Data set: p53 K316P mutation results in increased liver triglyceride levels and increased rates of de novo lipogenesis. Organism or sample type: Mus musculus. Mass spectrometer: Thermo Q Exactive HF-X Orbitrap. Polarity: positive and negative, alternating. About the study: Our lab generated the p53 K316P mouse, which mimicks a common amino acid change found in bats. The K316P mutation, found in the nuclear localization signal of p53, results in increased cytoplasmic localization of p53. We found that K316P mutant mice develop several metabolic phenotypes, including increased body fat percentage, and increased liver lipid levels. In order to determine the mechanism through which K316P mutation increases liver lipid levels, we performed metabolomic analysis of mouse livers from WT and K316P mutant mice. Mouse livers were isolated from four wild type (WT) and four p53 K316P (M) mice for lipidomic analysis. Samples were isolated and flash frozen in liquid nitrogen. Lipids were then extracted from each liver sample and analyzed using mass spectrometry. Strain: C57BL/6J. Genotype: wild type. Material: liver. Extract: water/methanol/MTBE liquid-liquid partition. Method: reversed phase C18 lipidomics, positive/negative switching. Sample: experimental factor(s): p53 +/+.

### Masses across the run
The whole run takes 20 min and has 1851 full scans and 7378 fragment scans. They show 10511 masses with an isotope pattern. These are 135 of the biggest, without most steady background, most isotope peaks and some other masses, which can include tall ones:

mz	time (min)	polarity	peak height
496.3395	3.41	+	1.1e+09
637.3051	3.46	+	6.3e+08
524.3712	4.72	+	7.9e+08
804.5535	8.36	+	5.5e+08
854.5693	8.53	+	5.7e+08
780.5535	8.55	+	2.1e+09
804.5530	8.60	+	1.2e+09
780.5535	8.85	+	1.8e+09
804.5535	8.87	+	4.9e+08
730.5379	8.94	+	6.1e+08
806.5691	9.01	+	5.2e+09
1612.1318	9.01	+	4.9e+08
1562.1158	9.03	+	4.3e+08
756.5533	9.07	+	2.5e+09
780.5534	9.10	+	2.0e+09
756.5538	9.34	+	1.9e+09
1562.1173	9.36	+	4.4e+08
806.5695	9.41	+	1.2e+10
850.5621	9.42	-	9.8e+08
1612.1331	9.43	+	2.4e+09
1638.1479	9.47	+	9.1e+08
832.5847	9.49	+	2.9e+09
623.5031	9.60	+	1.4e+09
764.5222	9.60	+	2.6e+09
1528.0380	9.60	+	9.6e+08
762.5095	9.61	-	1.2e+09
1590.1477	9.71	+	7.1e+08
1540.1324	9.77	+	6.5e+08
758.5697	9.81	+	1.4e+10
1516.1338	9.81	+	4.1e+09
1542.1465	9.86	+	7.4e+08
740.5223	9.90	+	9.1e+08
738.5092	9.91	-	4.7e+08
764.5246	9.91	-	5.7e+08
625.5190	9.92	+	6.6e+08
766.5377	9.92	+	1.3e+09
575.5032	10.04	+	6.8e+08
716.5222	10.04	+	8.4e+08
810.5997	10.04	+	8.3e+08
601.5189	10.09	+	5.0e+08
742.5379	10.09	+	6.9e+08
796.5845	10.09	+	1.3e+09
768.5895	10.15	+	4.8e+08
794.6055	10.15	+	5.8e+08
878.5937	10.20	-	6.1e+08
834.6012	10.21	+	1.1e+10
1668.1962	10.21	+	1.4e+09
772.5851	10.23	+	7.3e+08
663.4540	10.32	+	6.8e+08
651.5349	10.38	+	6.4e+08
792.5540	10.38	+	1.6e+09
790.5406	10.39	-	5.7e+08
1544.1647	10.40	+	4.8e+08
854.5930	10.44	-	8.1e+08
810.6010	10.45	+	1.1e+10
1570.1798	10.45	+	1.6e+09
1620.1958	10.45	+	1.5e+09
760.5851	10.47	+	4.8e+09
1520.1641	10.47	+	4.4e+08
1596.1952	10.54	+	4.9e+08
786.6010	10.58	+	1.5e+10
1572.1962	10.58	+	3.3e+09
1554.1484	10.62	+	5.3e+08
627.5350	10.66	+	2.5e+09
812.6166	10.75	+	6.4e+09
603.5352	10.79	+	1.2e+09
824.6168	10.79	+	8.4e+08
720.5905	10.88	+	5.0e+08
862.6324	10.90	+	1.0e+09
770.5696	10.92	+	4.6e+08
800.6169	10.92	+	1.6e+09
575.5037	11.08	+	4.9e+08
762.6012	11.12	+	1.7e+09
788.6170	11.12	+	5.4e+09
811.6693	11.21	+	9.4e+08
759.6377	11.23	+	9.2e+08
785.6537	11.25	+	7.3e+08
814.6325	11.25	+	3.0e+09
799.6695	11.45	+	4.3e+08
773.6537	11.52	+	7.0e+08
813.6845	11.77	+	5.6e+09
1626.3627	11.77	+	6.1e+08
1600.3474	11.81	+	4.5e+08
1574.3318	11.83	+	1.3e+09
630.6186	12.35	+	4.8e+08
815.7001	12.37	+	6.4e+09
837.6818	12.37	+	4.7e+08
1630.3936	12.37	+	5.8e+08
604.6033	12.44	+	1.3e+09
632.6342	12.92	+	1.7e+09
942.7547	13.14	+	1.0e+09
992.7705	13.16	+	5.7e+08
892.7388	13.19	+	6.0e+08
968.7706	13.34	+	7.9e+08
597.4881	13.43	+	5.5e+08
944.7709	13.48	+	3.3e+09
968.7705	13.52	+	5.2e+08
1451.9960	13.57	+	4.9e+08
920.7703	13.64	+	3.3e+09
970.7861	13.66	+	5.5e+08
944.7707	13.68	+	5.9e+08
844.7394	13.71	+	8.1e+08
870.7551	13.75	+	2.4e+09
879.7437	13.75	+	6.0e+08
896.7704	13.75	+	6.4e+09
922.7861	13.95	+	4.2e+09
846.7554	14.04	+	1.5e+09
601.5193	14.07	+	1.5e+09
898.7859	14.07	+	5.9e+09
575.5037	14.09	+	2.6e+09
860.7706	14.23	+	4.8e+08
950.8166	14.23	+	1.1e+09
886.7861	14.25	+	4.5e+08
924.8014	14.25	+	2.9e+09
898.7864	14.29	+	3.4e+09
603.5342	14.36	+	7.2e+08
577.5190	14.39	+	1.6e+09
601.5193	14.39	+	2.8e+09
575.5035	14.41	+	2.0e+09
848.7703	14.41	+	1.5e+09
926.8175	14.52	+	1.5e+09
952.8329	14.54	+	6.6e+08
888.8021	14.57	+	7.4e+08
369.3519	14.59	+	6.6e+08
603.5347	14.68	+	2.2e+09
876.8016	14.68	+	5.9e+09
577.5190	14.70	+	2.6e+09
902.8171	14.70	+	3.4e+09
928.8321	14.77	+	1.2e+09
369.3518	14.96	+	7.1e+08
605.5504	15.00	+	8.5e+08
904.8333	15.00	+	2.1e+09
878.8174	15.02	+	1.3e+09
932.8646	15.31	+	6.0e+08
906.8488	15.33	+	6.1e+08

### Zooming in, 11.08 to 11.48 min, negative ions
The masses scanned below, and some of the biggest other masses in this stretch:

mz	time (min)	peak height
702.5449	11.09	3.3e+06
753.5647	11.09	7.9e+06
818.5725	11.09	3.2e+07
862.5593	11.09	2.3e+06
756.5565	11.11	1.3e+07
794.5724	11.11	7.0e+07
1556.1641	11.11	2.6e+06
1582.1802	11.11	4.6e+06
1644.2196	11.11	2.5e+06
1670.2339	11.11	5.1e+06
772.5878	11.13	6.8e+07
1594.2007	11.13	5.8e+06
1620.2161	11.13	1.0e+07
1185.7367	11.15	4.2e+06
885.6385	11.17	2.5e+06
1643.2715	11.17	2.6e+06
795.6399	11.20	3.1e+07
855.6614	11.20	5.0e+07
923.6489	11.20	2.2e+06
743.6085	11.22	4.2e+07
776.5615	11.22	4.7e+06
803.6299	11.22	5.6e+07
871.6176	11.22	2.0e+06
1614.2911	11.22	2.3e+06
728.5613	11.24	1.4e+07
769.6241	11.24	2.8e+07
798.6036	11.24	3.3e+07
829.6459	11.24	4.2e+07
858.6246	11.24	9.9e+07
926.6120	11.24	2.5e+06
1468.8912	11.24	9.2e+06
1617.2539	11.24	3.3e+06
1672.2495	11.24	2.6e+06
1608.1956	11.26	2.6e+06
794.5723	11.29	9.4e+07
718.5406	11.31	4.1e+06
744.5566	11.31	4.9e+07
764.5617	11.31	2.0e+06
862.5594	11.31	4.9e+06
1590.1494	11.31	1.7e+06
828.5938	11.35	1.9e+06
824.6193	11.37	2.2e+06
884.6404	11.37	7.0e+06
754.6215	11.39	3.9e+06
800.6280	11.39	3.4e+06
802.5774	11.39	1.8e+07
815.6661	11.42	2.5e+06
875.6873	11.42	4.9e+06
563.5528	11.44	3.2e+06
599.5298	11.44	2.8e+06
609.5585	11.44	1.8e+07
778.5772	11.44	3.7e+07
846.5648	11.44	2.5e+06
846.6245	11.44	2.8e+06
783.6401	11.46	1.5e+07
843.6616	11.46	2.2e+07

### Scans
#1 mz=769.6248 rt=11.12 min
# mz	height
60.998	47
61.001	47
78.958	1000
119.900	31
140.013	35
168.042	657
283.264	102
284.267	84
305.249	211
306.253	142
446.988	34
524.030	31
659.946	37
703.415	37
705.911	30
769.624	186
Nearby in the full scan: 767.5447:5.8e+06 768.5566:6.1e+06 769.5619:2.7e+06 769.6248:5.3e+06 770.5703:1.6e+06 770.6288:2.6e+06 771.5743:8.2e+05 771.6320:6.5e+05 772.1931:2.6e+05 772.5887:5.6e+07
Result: Ion formula probably C44H86N2O6P-. This ion alone may not settle the call.

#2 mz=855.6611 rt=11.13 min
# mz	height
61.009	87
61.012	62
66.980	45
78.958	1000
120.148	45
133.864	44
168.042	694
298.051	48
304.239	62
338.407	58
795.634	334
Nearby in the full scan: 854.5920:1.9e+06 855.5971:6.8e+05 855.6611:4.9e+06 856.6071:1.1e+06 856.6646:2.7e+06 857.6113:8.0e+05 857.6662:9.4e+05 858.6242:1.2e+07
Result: Ion formula probably C48H92N2O8P-. This ion alone may not settle the call.
Fragment ions: 168.042 C8H8O4-•; 298.051 C12H13NO6P-; 795.634 C47H88O7P- (loss of CH4N2O)

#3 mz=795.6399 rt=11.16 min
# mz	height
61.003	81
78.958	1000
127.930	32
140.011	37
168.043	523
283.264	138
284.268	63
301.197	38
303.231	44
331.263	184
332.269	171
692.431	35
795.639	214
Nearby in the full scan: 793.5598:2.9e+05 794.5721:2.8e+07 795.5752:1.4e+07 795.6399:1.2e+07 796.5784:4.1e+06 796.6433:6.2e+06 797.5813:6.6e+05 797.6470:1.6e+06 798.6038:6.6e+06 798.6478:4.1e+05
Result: Ion formula probably C46H88N2O6P-. This ion alone may not settle the call. The spectrum may be mixed.

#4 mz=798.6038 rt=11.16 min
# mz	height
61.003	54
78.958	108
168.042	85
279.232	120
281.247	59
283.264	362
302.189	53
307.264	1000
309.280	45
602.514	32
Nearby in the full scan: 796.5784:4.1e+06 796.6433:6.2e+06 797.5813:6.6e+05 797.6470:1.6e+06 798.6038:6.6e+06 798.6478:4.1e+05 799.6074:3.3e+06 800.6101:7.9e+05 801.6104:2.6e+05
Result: C45H85NO8P-; most likely C45H86NO8P as [M-H]-. No structure assigned.
Fragment ions: 283.264 C18H35O2-; 302.189 C15H29NO3P-; 307.264 C20H35O2-; 309.280 C20H37O2-
Candidates for C45H86NO8P [M-H]-, with the chance of each: 0.18 CCCCCC=CCC=CCCCCCCCCCC(=O)OC(COC(=O)CCCCCCCCCCCCCCCCC)COP(=O)(O)OCCN(C)C; 0.11 CCCCCC=CCC=CCCCCCCCCCC(=O)OCC(COP(=O)(O)OCCN(C)C)OC(=O)CCCCCCCCCCCCCCCCC; 0.71 other

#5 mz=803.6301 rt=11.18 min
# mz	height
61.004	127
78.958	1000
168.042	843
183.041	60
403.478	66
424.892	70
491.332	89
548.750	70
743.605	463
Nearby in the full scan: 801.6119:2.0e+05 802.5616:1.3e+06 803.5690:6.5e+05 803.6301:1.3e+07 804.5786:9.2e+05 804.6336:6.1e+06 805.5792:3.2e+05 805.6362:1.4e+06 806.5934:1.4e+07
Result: Ion formula probably C44H88N2O8P-. This scan alone may not settle the call.

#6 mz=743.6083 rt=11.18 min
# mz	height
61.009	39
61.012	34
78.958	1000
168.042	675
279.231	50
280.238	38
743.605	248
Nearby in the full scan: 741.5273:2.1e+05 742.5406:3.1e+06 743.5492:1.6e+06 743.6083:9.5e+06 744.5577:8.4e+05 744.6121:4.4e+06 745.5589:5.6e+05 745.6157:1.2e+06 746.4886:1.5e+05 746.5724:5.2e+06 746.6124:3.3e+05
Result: Ion formula probably C42H84N2O6P-. This ion alone may not settle the call.

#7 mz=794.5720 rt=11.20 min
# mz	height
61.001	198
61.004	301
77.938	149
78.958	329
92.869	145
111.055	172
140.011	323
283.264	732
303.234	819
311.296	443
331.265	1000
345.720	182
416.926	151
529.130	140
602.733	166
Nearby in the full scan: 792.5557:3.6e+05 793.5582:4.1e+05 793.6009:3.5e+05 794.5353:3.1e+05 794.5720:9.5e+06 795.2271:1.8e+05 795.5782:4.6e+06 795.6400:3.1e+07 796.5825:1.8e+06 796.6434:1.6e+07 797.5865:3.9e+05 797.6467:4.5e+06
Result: Fragments are those of a phosphatidylethanolamine. Mass fits PE 40:4, C45H82NO8P, as [M-H]-.
Fragment ions: 283.264 C18H35O2-; 303.234 C20H31O2-; 311.296 C20H39O2-; 331.265 C22H35O2-

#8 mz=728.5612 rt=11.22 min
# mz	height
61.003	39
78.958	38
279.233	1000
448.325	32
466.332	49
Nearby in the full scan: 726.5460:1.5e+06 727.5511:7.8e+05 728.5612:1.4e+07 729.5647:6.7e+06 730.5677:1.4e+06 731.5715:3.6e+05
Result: C41H79NO7P-; most likely C41H80NO7P as [M-H]-. No structure assigned.
Fragment ions: 279.233 C18H31O2-; 466.332 C23H49NO6P-

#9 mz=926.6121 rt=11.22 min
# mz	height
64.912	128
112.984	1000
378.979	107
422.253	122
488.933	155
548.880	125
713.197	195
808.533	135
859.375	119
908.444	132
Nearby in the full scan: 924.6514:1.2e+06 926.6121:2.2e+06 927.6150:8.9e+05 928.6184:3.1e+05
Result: The ion is C48H90NNaO12P-. This ion alone may not settle the call.

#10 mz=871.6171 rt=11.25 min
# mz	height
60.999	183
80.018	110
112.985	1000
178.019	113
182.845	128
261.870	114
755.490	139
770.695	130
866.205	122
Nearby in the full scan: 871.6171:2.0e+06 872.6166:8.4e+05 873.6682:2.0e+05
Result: Ion formula probably C45H89N2NaO10P-. This ion alone may not settle the call.

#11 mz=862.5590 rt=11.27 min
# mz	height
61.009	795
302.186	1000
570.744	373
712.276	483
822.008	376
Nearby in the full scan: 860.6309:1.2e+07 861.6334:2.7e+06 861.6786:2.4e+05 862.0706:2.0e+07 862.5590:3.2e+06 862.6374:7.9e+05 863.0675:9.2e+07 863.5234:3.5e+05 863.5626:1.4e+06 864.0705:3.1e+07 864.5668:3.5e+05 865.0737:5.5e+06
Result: Appears at about the same time as scan 7, and the two masses fit one molecule, C45H82NO8P, as [M-H]- there and [M-H+HCOONa]- here. The ion is then C46H82NNaO10P-.

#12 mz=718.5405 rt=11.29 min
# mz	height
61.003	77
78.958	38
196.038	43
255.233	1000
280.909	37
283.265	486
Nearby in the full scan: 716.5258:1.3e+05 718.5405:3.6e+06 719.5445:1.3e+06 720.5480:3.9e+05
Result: The fragments point to phosphatidylethanolamine: PE 16:0_18:0, C39H78NO8P, [M-H]-.
Fragment ions: 196.038 C5H11NO5P-; 255.233 C16H31O2-; 283.265 C18H35O2-

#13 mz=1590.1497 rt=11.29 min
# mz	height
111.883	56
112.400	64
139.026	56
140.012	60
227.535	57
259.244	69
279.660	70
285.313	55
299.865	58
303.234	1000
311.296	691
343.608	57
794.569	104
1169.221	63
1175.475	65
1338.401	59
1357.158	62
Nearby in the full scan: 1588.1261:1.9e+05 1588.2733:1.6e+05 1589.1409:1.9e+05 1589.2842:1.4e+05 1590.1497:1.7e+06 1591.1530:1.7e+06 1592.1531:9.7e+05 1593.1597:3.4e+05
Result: Lipid PE 40:4 (C45H82NO8P, [2M-H]-); chains and positions are not fixed. This ion alone may not settle the call.
Fragment ions: 140.012 C2H7NO4P-; 259.244 C19H31-; 303.234 C20H31O2-; 311.296 C20H39O2-

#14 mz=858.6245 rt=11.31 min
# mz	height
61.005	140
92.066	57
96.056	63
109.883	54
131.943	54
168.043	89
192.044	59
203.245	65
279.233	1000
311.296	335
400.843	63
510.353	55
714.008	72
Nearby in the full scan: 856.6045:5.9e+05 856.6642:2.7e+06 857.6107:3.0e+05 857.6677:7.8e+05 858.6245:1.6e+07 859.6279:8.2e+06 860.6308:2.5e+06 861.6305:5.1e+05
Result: Probably PC 38:2, C46H88NO8P, as [M+HCOO]-. This scan alone may not settle the call.
Fragment ions: 168.043 C4H11NO4P-; 192.044 C6H11NO4P-; 279.233 C18H31O2-; 311.296 C20H39O2-

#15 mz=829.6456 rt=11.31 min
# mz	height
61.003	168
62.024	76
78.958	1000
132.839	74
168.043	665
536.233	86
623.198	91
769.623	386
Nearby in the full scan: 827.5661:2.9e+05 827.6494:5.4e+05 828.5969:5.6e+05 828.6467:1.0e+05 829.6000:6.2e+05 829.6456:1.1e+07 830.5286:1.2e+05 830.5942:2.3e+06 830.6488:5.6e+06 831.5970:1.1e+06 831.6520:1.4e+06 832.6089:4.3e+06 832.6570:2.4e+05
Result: Fragments are those of a sphingomyelin. Mass fits SM 40:2;O2, C45H89N2O6P, as [M+HCOO]-.
Fragment ions: 168.043 C8H8O4-•; 769.623 C44H86N2O6P- (loss of C2H4O2)

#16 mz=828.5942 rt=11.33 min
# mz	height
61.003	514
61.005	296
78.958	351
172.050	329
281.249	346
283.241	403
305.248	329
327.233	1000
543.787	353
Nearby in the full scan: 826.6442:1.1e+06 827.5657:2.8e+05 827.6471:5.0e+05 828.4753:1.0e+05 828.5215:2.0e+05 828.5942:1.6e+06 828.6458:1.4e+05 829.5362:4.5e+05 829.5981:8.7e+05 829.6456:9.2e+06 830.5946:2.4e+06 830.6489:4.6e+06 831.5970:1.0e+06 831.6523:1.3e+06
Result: The ion is C49H83NO7P-. This scan alone may not settle the call.

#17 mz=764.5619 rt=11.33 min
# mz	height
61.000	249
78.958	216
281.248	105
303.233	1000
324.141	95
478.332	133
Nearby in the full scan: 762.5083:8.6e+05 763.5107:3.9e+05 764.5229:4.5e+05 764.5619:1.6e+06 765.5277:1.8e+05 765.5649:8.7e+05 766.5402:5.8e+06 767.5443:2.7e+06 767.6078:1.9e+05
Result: Probably PC O-36:5, C44H80NO7P, as [M-H]-. This scan alone may not settle the call.
Fragment ions: 281.248 C18H33O2-; 303.233 C20H31O2-; 478.332 C24H49NO6P-

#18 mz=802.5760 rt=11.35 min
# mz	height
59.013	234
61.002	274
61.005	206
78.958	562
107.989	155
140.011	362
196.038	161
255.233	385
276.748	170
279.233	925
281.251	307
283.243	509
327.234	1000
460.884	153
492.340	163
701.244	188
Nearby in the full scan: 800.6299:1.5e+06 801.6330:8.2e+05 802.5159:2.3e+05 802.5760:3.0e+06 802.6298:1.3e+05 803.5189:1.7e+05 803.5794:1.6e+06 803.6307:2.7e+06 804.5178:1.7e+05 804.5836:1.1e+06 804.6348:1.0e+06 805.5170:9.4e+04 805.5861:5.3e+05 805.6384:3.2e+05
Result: A weak lead: PE O-42:7, C47H82NO7P, [M-H]-.
Fragment ions: 196.038 C5H11NO5P-; 255.233 C16H31O2-; 279.233 C18H31O2-; 281.251 C18H33O2-; 327.234 C22H31O2-; 492.340 C29H49O4P-•

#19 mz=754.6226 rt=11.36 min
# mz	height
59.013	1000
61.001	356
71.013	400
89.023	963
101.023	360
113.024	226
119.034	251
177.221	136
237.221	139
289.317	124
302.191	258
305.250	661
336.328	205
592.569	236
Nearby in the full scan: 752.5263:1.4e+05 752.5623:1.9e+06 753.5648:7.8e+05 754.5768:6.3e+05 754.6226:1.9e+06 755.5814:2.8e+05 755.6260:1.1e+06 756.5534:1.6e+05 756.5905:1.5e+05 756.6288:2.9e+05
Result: The ion is C44H84NO8-.

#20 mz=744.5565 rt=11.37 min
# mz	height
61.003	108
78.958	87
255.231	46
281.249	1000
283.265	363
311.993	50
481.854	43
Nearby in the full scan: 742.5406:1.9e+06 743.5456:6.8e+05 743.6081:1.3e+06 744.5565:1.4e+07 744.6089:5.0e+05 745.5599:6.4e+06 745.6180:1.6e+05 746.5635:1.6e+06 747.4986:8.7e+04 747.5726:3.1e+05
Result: C41H79NO8P-; most likely C41H80NO8P as [M-H]-. No structure assigned.
Fragment ions: 281.249 C18H33O2-; 283.265 C18H35O2-

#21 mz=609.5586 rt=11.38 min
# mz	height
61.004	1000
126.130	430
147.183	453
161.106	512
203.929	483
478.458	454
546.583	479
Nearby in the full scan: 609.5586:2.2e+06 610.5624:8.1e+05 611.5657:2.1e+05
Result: The ion is C37H73N2O4-. This ion alone may not settle the call.
Fragment ions: 126.130 C8H16N-; 478.458 C35H58-•

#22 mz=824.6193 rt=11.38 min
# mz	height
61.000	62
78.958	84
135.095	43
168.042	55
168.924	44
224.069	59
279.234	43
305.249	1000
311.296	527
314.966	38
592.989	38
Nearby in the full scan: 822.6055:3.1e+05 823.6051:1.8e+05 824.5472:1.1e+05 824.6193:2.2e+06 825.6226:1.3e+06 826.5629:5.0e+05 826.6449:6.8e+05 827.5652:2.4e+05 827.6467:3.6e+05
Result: The ion is C47H87NO8P-. This ion alone may not settle the call.
Fragment ions: 224.069 C7H15NO5P-; 279.234 C18H31O2-; 305.249 C20H33O2-; 311.296 C20H39O2-

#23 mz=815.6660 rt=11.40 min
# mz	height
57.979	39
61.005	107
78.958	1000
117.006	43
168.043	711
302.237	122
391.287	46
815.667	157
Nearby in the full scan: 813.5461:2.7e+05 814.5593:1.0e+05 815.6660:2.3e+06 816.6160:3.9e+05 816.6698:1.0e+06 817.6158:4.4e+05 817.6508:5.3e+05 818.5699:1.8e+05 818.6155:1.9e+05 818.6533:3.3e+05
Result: Ion formula probably C46H92N2O7P-. This ion alone may not settle the call.

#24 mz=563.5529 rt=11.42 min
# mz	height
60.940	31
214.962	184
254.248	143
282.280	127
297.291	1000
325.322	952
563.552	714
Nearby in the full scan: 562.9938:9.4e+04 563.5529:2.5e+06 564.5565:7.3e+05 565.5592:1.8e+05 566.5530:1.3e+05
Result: Appears at about the same time as scan 21, and the two masses fit one molecule, C36H72N2O2, as [M+HCOO]- there and [M-H]- here. The ion is then C36H71N2O2-.
Fragment ions: 297.291 C18H37N2O-; 325.322 C20H41N2O-; 563.552 precursor
Candidates for C36H72N2O2 [M-H]-, with the chance of each: 0.46 N-[2-(hexadecanoylamino)ethyl]octadecanamide, CCCCCCCCCCCCCCCCCC(=O)NCCNC(=O)CCCCCCCCCCCCCCC; 0.54 other

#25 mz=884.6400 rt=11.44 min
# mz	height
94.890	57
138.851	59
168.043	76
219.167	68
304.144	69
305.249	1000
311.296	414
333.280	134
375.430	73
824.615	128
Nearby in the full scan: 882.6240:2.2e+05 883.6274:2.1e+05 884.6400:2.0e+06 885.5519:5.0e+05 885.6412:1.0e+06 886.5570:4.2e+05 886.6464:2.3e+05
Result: PC 20:0_20:3, C48H90NO8P, [M+HCOO]-; phosphatidylcholine by its class-specific fragments.
Fragment ions: 168.043 C4H11NO4P-; 305.249 C20H33O2-; 311.296 C20H39O2-; 333.280 C22H37O2-

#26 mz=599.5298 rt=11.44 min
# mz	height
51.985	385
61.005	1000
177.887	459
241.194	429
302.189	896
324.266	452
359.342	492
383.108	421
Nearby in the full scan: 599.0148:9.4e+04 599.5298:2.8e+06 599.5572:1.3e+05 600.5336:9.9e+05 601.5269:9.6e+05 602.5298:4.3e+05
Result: Comes out with scan 24, and the two masses fit one molecule, C36H72N2O2, as [M-H]- there and [M+Cl]- here. That would make the ion C36H72ClN2O2-.
Fragment ions: 241.194 C13H25N2O2-; 302.189 C16H29ClNO2-

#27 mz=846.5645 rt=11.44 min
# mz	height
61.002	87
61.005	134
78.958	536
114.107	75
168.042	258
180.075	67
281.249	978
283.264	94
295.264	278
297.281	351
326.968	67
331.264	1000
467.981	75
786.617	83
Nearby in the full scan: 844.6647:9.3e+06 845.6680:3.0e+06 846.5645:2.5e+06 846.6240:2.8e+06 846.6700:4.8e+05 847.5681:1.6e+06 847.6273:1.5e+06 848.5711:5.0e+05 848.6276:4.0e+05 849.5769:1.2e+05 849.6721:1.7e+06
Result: Lipid PE O-40:5 (C45H82NO7P, [M-H+HCOONa]-); chains and positions are not fixed. This ion alone may not settle the call.
Fragment ions: 281.249 C18H33O2-; 297.281 C19H37O2-

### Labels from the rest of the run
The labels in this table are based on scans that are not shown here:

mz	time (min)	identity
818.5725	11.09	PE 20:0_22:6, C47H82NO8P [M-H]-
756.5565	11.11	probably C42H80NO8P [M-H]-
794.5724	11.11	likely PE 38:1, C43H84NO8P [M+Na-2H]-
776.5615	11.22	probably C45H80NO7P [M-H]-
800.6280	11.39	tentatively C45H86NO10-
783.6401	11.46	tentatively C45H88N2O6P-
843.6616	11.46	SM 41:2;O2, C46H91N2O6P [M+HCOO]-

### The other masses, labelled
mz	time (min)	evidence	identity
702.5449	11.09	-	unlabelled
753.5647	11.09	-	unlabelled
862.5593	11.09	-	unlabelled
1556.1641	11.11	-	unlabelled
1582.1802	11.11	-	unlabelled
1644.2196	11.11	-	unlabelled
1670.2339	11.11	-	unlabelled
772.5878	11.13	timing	probably [M-H]- of the molecule that gives 794.5724 (likely PE 38:1)
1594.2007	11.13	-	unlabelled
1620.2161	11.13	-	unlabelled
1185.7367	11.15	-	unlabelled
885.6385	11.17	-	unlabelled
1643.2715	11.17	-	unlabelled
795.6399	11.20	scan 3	tentatively C46H88N2O6P- (the spectrum may be mixed)
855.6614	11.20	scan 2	tentatively C48H92N2O8P-
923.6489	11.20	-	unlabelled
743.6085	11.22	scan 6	tentatively C42H84N2O6P-
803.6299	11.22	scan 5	tentatively C44H88N2O8P-
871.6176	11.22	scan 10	tentatively C45H89N2NaO10P-
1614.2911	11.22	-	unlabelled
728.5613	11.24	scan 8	probably C41H80NO7P [M-H]-
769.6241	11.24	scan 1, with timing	C44H86N2O6P-, probably an in-source fragment of the molecule that gives 829.6459 (SM 40:2;O2)
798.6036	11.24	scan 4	probably C45H86NO8P [M-H]-
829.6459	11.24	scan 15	SM 40:2;O2, C45H89N2O6P [M+HCOO]-
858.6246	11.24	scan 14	likely PC 38:2, C46H88NO8P [M+HCOO]-
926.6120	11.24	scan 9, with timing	probably [M+HCOO+HCOONa]- of the molecule that gives 858.6246 (likely PC 38:2)
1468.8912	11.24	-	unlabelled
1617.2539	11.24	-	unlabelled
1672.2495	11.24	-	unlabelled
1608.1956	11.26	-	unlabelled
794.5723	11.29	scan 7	PE 40:4, C45H82NO8P [M-H]-
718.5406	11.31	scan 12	PE 16:0_18:0, C39H78NO8P [M-H]-
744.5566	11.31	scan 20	probably C41H80NO8P [M-H]-
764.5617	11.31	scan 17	likely PC O-36:5, C44H80NO7P [M-H]-
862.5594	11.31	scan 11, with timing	probably [M-H+HCOONa]- of the molecule that gives 794.5723 (PE 40:4)
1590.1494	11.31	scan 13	likely PE 40:4, C45H82NO8P [2M-H]-
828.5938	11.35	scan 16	probably C49H83NO7P-
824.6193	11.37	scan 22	probably C47H87NO8P-
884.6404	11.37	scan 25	PC 20:0_20:3, C48H90NO8P [M+HCOO]-
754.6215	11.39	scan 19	probably C44H84NO8-
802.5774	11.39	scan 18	tentatively PE O-42:7, C47H82NO7P [M-H]-
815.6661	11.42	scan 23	tentatively C46H92N2O7P-
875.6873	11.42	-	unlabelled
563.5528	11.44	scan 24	probably C36H72N2O2 [M-H]-
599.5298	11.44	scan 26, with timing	probably [M+Cl]- of the molecule that gives 563.5528 (C36H72N2O2)
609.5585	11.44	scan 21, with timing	probably [M+HCOO]- of the molecule that gives 563.5528 (C36H72N2O2)
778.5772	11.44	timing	probably [M-H]- of the molecule that gives 846.5648 (likely PE O-40:5)
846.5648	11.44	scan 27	likely PE O-40:5, C45H82NO7P [M-H+HCOONa]-
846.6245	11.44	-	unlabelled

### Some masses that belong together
- At 11.11 min, 2 masses probably come from one molecule, likely PE 38:1 (C43H84NO8P): 794.5724 [M+Na-2H]- and 772.5878 [M-H]-.
- At 11.24 min, 2 masses probably come from one molecule, likely PC 38:2 (C46H88NO8P): 858.6246 [M+HCOO]- and 926.6120 [M+HCOO+HCOONa]-.
- At 11.24 min, 2 masses probably come from one molecule, SM 40:2;O2 (C45H89N2O6P): 829.6459 [M+HCOO]- and 769.6241 fragment.
- At 11.29 min, 2 masses probably come from one molecule, PE 40:4 (C45H82NO8P): 794.5723 [M-H]- and 862.5594 [M-H+HCOONa]-.
- At 11.44 min, 2 masses probably come from one molecule, likely PE O-40:5 (C45H82NO7P): 846.5648 [M-H+HCOONa]- and 778.5772 [M-H]-.
- At 11.44 min, 3 masses probably come from one molecule, C36H72N2O2: 563.5528 [M-H]-, 609.5585 [M+HCOO]- and 599.5298 [M+Cl]-.